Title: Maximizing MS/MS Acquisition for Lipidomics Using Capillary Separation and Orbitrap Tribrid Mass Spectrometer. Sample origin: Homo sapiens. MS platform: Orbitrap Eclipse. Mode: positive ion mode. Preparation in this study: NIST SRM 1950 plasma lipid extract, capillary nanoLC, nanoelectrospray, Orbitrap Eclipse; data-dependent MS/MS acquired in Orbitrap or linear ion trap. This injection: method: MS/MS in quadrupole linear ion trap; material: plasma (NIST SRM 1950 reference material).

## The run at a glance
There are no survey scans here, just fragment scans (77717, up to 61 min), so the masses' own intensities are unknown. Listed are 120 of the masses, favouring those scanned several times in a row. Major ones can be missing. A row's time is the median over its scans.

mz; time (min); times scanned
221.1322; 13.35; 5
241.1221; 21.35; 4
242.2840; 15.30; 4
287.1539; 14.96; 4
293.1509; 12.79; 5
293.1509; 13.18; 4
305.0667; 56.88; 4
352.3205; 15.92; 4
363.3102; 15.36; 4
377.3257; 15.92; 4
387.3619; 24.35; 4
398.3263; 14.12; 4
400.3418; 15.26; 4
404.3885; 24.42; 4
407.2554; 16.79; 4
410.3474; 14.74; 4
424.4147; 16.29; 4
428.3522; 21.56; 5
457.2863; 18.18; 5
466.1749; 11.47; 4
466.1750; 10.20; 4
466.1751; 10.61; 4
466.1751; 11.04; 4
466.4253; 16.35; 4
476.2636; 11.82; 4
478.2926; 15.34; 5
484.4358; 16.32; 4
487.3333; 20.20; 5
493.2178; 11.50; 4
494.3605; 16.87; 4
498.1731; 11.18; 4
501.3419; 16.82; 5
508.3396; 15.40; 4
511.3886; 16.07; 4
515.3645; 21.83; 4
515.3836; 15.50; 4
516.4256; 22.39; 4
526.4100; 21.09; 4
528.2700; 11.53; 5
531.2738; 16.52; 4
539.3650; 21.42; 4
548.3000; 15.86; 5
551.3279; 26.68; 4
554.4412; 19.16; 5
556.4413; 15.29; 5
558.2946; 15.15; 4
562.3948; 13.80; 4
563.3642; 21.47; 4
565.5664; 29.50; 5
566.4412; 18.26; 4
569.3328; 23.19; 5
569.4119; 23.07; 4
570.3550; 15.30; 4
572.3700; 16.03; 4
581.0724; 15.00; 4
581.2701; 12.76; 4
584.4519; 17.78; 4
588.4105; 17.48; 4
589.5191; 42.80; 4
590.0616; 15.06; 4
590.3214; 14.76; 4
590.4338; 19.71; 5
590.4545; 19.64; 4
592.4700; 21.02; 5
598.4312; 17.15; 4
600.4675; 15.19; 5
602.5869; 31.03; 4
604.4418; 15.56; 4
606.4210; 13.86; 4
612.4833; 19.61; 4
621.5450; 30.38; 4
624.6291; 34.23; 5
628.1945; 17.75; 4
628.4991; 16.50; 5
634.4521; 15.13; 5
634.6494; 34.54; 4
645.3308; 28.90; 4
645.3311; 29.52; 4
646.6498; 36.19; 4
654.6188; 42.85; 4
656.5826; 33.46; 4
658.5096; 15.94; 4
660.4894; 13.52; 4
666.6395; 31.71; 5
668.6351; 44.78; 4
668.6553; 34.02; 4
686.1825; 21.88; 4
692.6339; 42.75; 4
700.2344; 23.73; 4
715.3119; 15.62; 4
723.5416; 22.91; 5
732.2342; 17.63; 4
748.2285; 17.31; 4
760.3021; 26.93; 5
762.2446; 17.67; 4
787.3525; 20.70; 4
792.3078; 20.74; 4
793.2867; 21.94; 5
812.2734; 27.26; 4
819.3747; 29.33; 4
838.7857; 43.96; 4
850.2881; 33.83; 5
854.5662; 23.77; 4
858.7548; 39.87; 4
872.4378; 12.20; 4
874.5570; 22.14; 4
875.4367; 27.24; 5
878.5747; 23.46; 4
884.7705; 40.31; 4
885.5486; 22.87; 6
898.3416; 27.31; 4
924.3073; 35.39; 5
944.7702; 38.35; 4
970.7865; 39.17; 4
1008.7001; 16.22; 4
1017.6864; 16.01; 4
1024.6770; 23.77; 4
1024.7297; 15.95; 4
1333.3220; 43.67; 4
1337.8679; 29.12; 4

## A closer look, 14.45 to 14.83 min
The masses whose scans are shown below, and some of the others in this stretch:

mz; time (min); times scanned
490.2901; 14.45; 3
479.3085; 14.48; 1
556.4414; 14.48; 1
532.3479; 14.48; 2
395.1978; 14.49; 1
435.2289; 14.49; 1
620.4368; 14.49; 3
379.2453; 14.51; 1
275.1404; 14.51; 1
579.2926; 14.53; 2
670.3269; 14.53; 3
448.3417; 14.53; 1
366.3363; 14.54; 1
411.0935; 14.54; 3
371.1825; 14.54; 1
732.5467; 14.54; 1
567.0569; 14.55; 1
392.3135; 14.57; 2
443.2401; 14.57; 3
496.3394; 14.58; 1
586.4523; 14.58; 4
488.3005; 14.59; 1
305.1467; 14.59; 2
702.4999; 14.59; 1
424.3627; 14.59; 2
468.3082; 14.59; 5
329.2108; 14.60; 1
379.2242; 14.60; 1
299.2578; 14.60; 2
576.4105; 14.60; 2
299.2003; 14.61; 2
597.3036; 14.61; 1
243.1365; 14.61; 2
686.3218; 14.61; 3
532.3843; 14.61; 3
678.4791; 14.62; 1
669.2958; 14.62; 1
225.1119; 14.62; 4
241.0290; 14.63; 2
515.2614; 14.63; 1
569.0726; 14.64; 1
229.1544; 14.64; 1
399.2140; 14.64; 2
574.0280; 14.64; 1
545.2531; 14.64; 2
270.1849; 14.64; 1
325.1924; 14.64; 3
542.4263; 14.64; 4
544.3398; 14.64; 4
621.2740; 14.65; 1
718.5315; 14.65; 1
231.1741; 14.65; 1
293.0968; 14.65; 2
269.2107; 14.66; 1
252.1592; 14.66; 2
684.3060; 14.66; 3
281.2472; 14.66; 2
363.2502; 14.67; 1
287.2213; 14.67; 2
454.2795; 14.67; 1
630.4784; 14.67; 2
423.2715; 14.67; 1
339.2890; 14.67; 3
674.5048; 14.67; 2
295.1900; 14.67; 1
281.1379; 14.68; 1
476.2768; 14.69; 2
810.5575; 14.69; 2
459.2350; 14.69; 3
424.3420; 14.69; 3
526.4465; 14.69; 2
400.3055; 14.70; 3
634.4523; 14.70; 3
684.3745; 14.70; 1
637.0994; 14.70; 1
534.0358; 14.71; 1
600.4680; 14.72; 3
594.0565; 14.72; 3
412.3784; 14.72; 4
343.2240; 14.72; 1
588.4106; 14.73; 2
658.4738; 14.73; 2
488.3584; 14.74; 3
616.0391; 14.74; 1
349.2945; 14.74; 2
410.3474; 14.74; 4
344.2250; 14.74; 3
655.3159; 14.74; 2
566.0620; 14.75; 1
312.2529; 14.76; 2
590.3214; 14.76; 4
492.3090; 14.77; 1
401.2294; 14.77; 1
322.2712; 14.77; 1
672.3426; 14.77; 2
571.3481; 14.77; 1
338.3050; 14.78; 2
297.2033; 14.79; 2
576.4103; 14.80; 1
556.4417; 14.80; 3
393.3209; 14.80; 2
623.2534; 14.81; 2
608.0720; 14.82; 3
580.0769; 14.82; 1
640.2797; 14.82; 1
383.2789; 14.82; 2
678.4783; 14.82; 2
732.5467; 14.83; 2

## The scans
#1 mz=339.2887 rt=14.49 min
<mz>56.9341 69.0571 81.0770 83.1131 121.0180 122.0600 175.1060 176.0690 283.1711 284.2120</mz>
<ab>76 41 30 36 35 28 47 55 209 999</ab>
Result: Tentative composition C21H39O3+. This scan alone may not settle the call. Some main peaks are unassigned, so the spectrum may be mixed.

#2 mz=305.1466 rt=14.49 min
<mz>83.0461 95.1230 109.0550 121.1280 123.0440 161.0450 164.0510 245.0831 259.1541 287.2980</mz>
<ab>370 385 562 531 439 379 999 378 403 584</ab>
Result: Tentative composition C14H22N2NaO4+. This ion alone may not settle the call.

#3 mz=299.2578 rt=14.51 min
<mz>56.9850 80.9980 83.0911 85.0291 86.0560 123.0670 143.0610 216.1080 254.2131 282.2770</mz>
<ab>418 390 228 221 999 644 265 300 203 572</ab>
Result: Tentative composition C18H35O3+. This scan alone may not settle the call. Some main peaks are unassigned, so the spectrum may be mixed.

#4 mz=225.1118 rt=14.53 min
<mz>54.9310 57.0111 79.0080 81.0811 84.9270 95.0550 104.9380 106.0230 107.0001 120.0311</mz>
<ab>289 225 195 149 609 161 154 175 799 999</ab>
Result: Ion formula C12H17O4+; adduct and structure open. This scan alone may not settle the call. Some main peaks are unassigned, so the spectrum may be mixed.

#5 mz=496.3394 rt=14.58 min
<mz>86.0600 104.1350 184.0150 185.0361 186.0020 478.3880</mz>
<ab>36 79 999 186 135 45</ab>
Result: Tentative composition C24H51NO7P+.

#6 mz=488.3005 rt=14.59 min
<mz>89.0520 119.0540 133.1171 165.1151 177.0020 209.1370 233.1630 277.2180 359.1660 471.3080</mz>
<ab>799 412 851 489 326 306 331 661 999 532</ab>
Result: Tentative composition C28H42NO6+. Some main peaks are unassigned, so the spectrum may be mixed.

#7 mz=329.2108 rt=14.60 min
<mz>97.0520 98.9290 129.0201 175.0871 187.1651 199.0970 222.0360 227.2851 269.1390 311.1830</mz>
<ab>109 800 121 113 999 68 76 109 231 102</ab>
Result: Tentative composition C21H29O3+. This scan alone may not settle the call. Some main peaks are unassigned, so the spectrum may be mixed.

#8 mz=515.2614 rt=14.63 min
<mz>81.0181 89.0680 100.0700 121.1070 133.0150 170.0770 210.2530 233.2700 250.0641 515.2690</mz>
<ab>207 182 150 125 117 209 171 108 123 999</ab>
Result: No confident match or formula.

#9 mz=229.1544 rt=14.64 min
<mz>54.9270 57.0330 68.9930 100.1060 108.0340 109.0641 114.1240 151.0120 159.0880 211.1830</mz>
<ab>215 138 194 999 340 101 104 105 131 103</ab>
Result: Tentative composition C11H21N2O3+. This scan alone may not settle the call. Some main peaks are unassigned, so the spectrum may be mixed.

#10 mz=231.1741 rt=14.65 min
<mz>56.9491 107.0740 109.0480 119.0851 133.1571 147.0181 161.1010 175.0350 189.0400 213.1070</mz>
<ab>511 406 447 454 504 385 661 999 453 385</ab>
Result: Unknown.

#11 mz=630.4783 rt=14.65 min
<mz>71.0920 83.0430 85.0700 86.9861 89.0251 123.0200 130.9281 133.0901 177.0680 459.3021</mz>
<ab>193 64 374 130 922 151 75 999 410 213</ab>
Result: Ion formula C31H68NO11+; adduct and structure open. This scan alone may not settle the call.

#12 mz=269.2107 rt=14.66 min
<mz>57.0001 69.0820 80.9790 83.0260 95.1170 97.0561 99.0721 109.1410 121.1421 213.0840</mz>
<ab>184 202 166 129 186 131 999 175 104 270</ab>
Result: Tentative composition C16H29O3+. This scan alone may not settle the call. Some main peaks are unassigned, so the spectrum may be mixed.

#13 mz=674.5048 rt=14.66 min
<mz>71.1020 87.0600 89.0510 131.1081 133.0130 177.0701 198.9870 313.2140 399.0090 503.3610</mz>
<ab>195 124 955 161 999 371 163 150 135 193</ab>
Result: Tentative composition C33H72NO12+. This scan alone may not settle the call.

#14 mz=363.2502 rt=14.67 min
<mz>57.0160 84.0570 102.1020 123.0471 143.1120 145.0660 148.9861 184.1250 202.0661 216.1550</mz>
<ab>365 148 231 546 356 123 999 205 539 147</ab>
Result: Tentative composition C20H36NaO4+. This ion alone may not settle the call. Some main peaks are unassigned, so the spectrum may be mixed.

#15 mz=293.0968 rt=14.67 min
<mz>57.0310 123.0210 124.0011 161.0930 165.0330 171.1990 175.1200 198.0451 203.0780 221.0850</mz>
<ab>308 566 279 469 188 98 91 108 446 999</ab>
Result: Tentative composition C19H14FO2+. This scan alone may not settle the call. Some main peaks are unassigned, so the spectrum may be mixed.

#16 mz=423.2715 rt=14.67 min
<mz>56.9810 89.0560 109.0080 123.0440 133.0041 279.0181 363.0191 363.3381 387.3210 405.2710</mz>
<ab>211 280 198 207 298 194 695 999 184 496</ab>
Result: No confident match or formula.

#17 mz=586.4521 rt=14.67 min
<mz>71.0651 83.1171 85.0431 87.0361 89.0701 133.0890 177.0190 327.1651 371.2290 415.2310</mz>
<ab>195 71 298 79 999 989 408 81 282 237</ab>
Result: Ion formula C29H64NO10+; adduct and structure open. This scan alone may not settle the call.

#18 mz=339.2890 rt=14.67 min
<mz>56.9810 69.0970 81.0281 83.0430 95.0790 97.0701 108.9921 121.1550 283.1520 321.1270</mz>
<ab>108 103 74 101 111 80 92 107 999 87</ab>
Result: Tentative composition C21H39O3+. This scan alone may not settle the call. Some main peaks are unassigned, so the spectrum may be mixed.

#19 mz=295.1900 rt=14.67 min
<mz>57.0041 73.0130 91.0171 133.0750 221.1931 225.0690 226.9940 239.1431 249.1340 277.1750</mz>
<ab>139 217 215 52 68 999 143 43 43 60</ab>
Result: Likely siloxane background ion. This scan alone may not settle the call.

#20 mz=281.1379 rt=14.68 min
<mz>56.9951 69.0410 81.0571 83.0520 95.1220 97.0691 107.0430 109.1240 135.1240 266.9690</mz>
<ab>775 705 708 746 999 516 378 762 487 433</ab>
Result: No annotation.

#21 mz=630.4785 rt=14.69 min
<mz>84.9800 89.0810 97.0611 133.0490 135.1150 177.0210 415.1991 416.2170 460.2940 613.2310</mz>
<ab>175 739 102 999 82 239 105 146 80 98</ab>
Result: Ion formula C31H68NO11+; adduct and structure open. This scan alone may not settle the call.

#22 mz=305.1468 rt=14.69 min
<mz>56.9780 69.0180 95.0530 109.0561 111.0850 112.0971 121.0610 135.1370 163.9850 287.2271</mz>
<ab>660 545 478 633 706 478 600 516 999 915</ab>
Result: Tentative composition C14H22N2NaO4+. This ion alone may not settle the call.

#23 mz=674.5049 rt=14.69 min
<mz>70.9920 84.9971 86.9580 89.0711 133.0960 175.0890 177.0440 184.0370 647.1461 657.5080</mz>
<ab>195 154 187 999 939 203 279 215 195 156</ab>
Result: Ion formula C33H72NO12+; adduct and structure open. This scan alone may not settle the call. Some main peaks are unassigned, so the spectrum may be mixed.

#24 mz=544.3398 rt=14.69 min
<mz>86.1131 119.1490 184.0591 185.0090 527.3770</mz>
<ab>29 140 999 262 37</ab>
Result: Tentative composition C28H51NO7P+. This scan alone may not settle the call.

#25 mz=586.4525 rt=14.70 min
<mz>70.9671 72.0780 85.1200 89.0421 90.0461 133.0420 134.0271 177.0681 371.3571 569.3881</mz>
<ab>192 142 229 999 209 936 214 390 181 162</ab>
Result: Ion formula C29H64NO10+; adduct and structure open. This scan alone may not settle the call. Some main peaks are unassigned, so the spectrum may be mixed.

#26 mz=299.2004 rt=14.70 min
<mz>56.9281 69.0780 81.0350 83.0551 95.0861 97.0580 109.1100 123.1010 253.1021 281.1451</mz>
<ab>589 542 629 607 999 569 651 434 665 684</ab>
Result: Tentative composition C20H27O2+. Some main peaks are unassigned, so the spectrum may be mixed.

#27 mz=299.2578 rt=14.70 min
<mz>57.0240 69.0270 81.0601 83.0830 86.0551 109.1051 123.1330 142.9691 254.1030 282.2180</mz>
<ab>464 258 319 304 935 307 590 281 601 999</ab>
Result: Tentative composition C18H35O3+. Some main peaks are unassigned, so the spectrum may be mixed.

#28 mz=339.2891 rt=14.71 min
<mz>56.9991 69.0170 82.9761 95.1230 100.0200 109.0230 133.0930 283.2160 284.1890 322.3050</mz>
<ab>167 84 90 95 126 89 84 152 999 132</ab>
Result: Tentative composition C21H39O3+. This scan alone may not settle the call. Some main peaks are unassigned, so the spectrum may be mixed.

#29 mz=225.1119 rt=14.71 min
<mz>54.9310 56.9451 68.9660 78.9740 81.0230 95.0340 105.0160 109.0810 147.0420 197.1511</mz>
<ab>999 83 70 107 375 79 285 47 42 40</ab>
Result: Ion formula C12H17O4+; adduct and structure open. This scan alone may not settle the call. Some main peaks are unassigned, so the spectrum may be mixed.

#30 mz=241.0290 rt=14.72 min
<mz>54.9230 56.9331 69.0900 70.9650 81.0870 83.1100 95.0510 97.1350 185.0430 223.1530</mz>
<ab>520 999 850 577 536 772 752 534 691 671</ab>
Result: Unassigned.

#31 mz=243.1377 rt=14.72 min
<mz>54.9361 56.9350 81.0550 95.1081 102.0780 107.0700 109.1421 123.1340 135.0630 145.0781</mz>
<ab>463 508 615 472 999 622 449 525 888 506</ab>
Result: No annotation.

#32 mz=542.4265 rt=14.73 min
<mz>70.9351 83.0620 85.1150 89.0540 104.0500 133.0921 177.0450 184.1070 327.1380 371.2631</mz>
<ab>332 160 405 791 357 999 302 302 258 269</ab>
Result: Ion formula C27H60NO9+; adduct and structure open. This scan alone may not settle the call. Some main peaks are unassigned, so the spectrum may be mixed.

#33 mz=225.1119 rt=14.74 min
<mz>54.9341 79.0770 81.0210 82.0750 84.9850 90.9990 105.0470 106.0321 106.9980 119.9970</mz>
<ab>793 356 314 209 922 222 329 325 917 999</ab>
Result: Ion formula C12H17O4+; adduct and structure open. This scan alone may not settle the call. Some main peaks are unassigned, so the spectrum may be mixed.

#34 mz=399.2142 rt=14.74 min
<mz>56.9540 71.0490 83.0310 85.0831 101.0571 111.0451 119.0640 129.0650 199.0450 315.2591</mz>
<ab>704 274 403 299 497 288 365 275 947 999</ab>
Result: Unassigned.

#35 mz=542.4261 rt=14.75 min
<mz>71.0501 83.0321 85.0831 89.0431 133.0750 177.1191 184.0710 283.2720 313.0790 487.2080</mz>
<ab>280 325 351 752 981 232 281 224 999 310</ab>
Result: Ion formula C27H60NO9+; adduct and structure open. This scan alone may not settle the call. Some main peaks are unassigned, so the spectrum may be mixed.

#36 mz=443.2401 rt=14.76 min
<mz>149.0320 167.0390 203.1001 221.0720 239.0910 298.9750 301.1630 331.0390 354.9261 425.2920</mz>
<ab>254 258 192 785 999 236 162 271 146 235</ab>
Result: Tentative composition C24H36NaO6+.

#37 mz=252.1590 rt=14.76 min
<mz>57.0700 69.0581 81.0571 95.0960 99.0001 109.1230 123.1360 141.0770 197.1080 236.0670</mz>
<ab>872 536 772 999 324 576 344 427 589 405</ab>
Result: No confident match or formula.

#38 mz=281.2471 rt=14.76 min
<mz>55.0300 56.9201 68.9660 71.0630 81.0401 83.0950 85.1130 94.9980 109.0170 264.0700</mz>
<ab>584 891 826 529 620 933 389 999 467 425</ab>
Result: Tentative composition C18H33O2+. This ion alone may not settle the call. Some main peaks are unassigned, so the spectrum may be mixed.

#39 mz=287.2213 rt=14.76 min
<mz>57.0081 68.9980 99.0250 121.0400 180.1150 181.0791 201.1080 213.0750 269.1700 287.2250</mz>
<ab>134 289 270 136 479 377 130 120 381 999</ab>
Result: Not annotated.

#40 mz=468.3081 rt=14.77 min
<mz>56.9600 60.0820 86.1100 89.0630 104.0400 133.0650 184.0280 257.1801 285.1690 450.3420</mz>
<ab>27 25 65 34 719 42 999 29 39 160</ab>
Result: Tentative composition C22H47NO7P+. This scan alone may not settle the call.

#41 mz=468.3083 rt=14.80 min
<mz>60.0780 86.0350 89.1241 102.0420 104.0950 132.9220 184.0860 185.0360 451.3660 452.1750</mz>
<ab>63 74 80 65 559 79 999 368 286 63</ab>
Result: Tentative composition C22H47NO7P+.

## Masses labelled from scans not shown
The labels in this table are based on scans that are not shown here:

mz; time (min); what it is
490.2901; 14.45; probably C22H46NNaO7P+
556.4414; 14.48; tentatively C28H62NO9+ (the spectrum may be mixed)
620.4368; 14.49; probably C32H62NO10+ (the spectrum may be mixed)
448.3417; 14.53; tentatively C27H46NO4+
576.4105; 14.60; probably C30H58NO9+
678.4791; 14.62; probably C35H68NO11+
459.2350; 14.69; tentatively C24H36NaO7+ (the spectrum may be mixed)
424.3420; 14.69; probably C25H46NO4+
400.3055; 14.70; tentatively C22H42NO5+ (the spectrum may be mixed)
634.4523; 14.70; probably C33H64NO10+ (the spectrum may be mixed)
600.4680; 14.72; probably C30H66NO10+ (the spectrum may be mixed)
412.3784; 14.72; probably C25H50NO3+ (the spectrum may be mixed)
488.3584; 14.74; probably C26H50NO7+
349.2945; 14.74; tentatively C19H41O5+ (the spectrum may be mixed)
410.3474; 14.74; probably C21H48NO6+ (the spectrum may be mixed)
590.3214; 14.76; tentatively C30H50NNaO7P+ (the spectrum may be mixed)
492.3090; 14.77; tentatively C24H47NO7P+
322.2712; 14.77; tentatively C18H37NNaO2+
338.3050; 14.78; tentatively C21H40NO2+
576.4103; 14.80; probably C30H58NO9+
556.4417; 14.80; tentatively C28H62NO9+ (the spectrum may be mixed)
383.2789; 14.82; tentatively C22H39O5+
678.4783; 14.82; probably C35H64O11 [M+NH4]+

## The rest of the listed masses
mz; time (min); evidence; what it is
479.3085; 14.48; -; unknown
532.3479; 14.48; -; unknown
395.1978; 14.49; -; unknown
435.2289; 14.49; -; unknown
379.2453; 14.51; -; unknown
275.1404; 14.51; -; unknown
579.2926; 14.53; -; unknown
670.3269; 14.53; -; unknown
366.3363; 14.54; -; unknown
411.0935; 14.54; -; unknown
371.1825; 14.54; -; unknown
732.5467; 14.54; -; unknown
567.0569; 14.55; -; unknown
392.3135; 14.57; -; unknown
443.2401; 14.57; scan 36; tentatively C24H36NaO6+
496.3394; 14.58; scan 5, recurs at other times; tentatively C24H51NO7P+ (perhaps background, or a peak's tail)
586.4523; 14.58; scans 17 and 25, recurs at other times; probably C29H64NO10+ (perhaps background, or a peak's tail)
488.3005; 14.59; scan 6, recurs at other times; tentatively C28H42NO6+ (the spectrum may be mixed) (perhaps background, or a peak's tail)
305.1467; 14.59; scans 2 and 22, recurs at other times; tentatively C14H22N2NaO4+ (perhaps background, or a peak's tail)
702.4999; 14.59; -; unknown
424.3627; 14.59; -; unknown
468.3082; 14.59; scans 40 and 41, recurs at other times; tentatively C22H47NO7P+ (perhaps background, or a peak's tail)
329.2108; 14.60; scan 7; tentatively C21H29O3+ (the spectrum may be mixed)
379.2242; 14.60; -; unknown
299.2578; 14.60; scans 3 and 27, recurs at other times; tentatively C18H35O3+ (the spectrum may be mixed) (perhaps background, or a peak's tail)
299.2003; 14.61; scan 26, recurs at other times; tentatively C20H27O2+ (the spectrum may be mixed) (perhaps background, or a peak's tail)
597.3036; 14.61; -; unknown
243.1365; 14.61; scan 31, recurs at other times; unknown (perhaps background, or a peak's tail)
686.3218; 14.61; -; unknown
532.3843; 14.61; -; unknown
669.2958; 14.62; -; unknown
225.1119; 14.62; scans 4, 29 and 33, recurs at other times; probably C12H17O4+ (the spectrum may be mixed) (perhaps background, or a peak's tail)
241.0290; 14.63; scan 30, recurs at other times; unknown (perhaps background, or a peak's tail)
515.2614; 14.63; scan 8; unknown
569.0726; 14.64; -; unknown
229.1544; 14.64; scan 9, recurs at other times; tentatively C11H21N2O3+ (the spectrum may be mixed) (perhaps background, or a peak's tail)
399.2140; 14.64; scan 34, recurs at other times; unknown (perhaps background, or a peak's tail)
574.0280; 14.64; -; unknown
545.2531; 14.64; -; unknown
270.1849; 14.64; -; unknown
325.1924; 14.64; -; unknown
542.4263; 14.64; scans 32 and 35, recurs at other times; probably C27H60NO9+ (the spectrum may be mixed) (perhaps background, or a peak's tail)
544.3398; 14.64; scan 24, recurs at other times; tentatively C28H51NO7P+ (perhaps background, or a peak's tail)
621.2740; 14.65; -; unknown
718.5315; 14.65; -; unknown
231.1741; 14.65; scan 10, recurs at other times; unknown (perhaps background, or a peak's tail)
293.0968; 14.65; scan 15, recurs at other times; tentatively C19H14FO2+ (the spectrum may be mixed) (perhaps background, or a peak's tail)
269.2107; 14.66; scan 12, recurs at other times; tentatively C16H29O3+ (the spectrum may be mixed) (perhaps background, or a peak's tail)
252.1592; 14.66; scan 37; unknown
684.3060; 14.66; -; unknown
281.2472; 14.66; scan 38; tentatively C18H33O2+ (the spectrum may be mixed)
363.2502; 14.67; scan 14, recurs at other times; tentatively C20H36NaO4+ (the spectrum may be mixed) (perhaps background, or a peak's tail)
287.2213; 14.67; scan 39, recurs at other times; unknown (perhaps background, or a peak's tail)
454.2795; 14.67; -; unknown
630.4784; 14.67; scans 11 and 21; probably C31H68NO11+
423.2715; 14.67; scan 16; unknown
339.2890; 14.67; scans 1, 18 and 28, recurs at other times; tentatively C21H39O3+ (the spectrum may be mixed) (perhaps background, or a peak's tail)
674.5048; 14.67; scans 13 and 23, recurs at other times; tentatively C33H72NO12+ (perhaps background, or a peak's tail)
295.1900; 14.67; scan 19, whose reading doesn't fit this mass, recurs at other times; unknown (perhaps background, or a peak's tail)
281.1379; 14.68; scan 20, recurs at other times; unknown (perhaps background, or a peak's tail)
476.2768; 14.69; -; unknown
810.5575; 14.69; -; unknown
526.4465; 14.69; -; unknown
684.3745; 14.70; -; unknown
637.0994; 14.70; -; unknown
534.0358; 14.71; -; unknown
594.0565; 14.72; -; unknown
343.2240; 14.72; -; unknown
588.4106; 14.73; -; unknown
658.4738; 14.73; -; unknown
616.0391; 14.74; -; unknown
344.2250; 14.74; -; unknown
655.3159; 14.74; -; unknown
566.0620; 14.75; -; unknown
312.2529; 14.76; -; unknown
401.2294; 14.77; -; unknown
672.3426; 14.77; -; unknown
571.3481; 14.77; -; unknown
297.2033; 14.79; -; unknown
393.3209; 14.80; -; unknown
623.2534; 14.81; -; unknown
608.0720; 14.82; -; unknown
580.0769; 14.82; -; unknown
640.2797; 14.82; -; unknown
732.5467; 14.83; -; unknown